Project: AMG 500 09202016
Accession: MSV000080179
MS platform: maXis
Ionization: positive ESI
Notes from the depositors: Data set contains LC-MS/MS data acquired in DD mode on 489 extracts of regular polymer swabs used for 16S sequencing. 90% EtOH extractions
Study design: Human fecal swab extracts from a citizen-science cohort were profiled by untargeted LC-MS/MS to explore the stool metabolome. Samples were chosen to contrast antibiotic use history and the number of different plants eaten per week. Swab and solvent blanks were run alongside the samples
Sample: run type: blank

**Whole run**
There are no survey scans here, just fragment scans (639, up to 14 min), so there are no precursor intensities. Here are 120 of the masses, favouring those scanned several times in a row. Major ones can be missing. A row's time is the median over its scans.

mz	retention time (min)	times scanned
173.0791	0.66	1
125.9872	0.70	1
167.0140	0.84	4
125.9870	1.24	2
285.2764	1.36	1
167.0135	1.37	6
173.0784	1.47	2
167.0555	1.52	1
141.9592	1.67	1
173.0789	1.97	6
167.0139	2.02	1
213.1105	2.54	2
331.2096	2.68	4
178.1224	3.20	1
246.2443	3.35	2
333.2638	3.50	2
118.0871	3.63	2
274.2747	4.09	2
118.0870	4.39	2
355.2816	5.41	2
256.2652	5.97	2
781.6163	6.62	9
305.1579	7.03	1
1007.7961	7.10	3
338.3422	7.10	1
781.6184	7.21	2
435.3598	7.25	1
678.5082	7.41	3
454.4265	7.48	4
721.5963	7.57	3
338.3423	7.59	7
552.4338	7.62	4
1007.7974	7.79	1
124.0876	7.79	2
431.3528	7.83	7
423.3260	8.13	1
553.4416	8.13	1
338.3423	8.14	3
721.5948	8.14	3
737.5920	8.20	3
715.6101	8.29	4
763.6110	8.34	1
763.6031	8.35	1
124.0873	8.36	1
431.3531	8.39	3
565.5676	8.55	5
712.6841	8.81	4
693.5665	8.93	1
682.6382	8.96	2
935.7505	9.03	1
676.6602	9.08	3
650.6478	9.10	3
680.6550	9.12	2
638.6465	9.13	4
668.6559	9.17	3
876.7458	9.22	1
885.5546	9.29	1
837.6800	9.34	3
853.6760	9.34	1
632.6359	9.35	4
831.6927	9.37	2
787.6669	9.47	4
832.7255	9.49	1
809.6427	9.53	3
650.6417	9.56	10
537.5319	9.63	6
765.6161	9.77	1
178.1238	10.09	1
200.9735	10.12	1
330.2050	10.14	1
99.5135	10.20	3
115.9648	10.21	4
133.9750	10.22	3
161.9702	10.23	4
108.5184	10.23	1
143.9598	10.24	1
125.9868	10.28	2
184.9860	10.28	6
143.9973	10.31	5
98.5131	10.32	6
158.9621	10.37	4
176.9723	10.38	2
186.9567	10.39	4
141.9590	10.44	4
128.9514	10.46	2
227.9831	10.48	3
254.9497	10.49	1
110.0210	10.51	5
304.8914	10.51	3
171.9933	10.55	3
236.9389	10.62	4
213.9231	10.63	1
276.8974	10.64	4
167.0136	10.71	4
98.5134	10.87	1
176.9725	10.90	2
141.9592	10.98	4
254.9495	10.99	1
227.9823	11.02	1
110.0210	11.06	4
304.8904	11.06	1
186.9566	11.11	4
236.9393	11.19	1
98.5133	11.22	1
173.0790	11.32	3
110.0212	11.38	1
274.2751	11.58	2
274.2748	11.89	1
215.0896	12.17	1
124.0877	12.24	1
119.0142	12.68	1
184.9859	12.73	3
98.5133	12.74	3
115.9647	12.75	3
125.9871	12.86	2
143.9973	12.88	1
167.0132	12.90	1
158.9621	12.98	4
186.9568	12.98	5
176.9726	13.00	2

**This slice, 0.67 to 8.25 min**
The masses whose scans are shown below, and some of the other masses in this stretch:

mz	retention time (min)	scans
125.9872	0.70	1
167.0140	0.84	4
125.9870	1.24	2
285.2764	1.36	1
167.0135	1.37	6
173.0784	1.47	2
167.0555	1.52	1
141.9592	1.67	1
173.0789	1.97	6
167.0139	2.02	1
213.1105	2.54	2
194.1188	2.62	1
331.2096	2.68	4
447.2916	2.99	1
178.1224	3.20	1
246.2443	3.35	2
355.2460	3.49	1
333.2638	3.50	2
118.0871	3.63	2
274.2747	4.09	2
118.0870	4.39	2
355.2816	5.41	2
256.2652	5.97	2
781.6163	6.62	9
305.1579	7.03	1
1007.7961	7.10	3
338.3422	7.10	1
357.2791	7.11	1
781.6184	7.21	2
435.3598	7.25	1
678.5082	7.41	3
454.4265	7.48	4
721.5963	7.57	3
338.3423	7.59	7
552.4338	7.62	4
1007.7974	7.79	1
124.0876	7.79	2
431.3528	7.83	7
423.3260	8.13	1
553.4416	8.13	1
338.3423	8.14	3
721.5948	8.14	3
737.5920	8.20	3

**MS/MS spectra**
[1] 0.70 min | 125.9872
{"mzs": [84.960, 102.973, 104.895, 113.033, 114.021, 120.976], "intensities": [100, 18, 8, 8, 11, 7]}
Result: Likely calcium adduct ion: CaC3H4NO2+. (p = 0.65)

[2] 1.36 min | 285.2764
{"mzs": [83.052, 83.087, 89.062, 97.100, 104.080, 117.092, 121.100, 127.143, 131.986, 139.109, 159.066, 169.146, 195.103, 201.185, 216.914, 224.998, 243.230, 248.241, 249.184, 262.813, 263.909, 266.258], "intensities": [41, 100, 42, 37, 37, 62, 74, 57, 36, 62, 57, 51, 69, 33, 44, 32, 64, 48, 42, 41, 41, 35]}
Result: Mass differences fit C3H6 to 243.230.

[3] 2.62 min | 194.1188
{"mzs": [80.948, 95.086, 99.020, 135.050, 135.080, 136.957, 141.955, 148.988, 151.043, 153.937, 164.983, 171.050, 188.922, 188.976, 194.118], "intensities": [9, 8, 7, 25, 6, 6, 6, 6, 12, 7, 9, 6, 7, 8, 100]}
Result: Ion formula probably C11H16NO2+. This scan alone may not settle the call.

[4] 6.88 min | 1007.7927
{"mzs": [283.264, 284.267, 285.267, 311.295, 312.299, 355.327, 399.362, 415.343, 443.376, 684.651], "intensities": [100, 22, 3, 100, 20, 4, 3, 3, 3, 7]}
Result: Ion formula probably C54H112NaO14+. Another ion of the same compound would help confirm this. (p = 0.73).
Peaks:
- 311.295: C20H39O2+
- 283.264: C18H35O2+

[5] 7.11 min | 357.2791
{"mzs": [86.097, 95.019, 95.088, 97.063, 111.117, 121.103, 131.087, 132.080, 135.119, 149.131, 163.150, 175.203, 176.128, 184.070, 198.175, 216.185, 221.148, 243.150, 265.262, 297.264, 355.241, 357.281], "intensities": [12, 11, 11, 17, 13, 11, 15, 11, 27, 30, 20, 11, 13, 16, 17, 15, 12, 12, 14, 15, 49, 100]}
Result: Not annotated.

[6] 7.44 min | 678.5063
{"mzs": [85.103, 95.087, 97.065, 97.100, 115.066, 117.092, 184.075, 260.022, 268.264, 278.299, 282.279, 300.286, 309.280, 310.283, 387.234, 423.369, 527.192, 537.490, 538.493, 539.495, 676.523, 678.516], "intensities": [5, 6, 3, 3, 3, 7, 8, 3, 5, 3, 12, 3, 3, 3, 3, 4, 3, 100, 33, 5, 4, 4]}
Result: The ion is C36H73NO8P+. (p = 0.99). Likely class: Glycerophospholipids.
Peaks:
- 537.490: C34H65O4+ loss of C2H8NO4P
- 282.279: C18H36NO+
- 268.264: C17H34NO+
- 184.075: C12H10NO+

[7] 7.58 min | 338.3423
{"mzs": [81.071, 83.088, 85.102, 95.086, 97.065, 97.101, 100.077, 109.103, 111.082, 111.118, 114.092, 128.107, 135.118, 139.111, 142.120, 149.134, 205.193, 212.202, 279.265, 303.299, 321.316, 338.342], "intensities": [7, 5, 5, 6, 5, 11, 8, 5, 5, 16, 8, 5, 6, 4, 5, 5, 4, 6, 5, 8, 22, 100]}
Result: The ion is C22H44NO+. This scan alone may not settle the call.

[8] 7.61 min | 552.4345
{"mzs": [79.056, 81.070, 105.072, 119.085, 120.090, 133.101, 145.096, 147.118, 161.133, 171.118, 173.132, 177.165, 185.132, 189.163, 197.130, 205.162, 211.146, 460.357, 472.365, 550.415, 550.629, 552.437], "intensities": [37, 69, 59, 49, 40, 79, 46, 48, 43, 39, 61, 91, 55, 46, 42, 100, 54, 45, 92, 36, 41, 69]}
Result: No confident match or formula.

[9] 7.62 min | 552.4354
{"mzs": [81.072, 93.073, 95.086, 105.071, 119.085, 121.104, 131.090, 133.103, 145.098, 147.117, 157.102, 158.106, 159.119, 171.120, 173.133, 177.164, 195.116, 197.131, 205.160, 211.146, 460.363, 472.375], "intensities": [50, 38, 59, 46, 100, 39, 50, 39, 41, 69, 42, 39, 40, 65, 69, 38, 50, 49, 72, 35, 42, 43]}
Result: Unknown.

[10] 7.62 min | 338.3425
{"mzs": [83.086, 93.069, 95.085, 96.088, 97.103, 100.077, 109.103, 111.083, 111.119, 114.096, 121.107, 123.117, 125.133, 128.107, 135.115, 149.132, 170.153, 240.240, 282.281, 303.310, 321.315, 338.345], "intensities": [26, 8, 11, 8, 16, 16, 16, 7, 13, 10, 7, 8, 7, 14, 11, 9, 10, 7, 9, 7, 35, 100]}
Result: Mass differences fit NH3 to 321.315, C4H8 to 282.281.

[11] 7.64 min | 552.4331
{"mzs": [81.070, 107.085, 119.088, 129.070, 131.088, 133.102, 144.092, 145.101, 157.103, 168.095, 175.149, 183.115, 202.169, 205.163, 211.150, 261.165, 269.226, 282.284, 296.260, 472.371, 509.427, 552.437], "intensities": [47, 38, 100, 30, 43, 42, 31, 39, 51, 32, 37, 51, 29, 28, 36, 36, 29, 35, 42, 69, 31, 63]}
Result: Mass differences fit HNCO to 509.427.

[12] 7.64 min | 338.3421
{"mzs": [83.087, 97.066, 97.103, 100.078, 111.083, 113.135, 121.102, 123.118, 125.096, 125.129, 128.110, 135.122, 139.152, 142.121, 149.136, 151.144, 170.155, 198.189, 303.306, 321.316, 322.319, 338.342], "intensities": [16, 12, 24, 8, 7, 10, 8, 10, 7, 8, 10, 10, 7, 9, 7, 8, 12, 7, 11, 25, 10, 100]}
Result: The ion is C22H44NO+. This scan alone may not settle the call.

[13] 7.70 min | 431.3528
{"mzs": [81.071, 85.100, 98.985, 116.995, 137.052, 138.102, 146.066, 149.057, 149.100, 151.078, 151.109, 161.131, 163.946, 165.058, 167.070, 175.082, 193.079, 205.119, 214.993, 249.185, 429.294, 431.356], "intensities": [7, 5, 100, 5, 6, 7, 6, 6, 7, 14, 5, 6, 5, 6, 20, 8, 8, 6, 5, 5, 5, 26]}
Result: Ion formula probably C28H47O3+. This scan alone may not settle the call. Some main peaks are unassigned, so the spectrum may be mixed.

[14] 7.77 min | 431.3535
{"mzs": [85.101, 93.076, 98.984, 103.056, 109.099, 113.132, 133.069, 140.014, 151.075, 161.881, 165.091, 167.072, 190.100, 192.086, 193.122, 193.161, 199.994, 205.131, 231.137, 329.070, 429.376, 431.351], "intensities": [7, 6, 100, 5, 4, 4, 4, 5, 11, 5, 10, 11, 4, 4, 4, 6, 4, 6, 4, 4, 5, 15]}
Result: Ion formula probably C28H47O3+. This scan alone may not settle the call. Some main peaks are unassigned, so the spectrum may be mixed.

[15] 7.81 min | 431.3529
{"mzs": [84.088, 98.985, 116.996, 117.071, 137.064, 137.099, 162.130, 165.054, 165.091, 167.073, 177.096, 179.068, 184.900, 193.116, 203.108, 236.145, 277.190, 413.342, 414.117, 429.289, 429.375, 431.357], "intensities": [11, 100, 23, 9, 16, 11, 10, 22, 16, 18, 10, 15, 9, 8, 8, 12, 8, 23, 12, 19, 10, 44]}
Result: Ion formula probably C28H47O3+. Some main peaks are unassigned, so the spectrum may be mixed.

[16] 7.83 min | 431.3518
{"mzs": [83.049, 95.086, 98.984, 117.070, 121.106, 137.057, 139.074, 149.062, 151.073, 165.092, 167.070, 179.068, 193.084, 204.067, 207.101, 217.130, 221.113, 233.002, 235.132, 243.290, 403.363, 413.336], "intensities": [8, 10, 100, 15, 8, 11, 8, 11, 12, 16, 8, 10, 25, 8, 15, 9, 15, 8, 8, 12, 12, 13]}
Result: Ion formula probably C28H47O3+. Some main peaks are unassigned, so the spectrum may be mixed.

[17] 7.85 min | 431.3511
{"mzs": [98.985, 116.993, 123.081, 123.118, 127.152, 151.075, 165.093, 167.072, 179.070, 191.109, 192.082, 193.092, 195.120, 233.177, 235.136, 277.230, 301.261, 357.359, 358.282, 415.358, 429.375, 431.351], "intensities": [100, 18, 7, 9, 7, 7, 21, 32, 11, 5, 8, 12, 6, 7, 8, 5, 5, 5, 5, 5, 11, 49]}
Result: Ion formula probably C28H47O3+. Some main peaks are unassigned, so the spectrum may be mixed.

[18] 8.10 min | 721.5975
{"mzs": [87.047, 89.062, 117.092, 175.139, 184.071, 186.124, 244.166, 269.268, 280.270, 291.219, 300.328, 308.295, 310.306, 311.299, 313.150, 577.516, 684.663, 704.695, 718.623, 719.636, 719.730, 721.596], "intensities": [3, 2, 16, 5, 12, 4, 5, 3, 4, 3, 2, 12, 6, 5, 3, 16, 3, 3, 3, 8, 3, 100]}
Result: Unknown.

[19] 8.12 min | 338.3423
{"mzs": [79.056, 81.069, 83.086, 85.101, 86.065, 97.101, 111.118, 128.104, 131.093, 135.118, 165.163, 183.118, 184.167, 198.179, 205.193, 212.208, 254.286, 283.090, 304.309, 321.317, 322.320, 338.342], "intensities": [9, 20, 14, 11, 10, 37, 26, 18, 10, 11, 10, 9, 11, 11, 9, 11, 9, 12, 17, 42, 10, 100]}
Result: The ion is C22H44NO+.

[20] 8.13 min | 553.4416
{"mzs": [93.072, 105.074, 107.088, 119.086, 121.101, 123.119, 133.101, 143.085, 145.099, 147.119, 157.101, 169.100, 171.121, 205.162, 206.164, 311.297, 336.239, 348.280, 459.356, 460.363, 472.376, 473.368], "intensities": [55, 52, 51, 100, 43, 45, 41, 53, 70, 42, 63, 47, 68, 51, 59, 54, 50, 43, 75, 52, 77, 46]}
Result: Ion formula probably C40H57O+. Some main peaks are unassigned, so the spectrum may be mixed.

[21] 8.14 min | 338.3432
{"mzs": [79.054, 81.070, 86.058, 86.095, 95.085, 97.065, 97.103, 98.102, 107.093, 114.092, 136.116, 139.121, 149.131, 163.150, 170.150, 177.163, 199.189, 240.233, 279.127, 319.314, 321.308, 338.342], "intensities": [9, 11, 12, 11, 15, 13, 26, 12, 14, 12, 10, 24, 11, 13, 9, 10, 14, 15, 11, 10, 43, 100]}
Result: The ion is C22H44NO+. This scan alone may not settle the call. Some main peaks are unassigned, so the spectrum may be mixed.

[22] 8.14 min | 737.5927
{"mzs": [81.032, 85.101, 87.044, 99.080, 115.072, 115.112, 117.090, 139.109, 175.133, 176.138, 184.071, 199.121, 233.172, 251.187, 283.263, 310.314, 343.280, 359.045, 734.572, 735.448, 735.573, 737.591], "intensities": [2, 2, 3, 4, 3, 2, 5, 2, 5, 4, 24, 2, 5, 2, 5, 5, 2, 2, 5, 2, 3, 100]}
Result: No annotation.

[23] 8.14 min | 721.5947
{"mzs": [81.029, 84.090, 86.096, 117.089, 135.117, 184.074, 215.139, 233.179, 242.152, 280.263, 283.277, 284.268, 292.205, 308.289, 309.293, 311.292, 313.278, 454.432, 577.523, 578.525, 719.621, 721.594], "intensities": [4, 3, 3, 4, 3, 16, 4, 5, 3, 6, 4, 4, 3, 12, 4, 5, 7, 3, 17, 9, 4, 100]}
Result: No annotation.

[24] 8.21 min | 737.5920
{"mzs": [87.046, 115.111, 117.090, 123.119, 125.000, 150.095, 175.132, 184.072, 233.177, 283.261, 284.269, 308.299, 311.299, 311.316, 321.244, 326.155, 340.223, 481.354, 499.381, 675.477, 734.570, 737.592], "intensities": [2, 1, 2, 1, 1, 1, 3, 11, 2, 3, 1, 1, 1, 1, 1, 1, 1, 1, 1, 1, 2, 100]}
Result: Unassigned.

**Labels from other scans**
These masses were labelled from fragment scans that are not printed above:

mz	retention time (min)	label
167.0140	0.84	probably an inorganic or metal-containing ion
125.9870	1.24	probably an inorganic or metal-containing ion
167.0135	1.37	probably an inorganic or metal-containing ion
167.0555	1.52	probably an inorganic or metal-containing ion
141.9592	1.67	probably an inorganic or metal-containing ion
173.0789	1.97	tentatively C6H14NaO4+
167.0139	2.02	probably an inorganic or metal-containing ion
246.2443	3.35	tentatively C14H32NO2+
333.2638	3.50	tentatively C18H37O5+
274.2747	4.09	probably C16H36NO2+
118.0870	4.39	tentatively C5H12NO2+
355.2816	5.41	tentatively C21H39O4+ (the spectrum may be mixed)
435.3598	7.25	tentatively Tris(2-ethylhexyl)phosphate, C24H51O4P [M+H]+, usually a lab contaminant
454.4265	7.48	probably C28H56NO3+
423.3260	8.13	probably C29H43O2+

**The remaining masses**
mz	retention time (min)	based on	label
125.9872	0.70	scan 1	probably a calcium adduct ion
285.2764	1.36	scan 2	not assigned
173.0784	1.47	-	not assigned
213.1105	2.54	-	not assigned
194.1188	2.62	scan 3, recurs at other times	tentatively C11H16NO2+ (perhaps background, or a peak's tail)
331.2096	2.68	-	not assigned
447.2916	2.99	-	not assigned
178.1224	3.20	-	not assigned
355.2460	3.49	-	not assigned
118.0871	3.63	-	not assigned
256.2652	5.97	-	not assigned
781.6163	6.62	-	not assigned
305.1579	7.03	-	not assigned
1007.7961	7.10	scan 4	tentatively C54H112NaO14+
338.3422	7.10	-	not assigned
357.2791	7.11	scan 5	not assigned
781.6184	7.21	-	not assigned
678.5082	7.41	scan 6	C36H73NO8P+
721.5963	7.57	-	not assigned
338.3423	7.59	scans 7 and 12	probably C22H44NO+
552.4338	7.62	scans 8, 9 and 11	not assigned
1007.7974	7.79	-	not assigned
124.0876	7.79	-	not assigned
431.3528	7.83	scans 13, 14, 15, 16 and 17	tentatively C28H47O3+ (the spectrum may be mixed)
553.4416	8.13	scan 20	tentatively C40H57O+ (the spectrum may be mixed)
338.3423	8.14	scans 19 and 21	probably C22H44NO+
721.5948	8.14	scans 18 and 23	not assigned
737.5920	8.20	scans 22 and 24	not assigned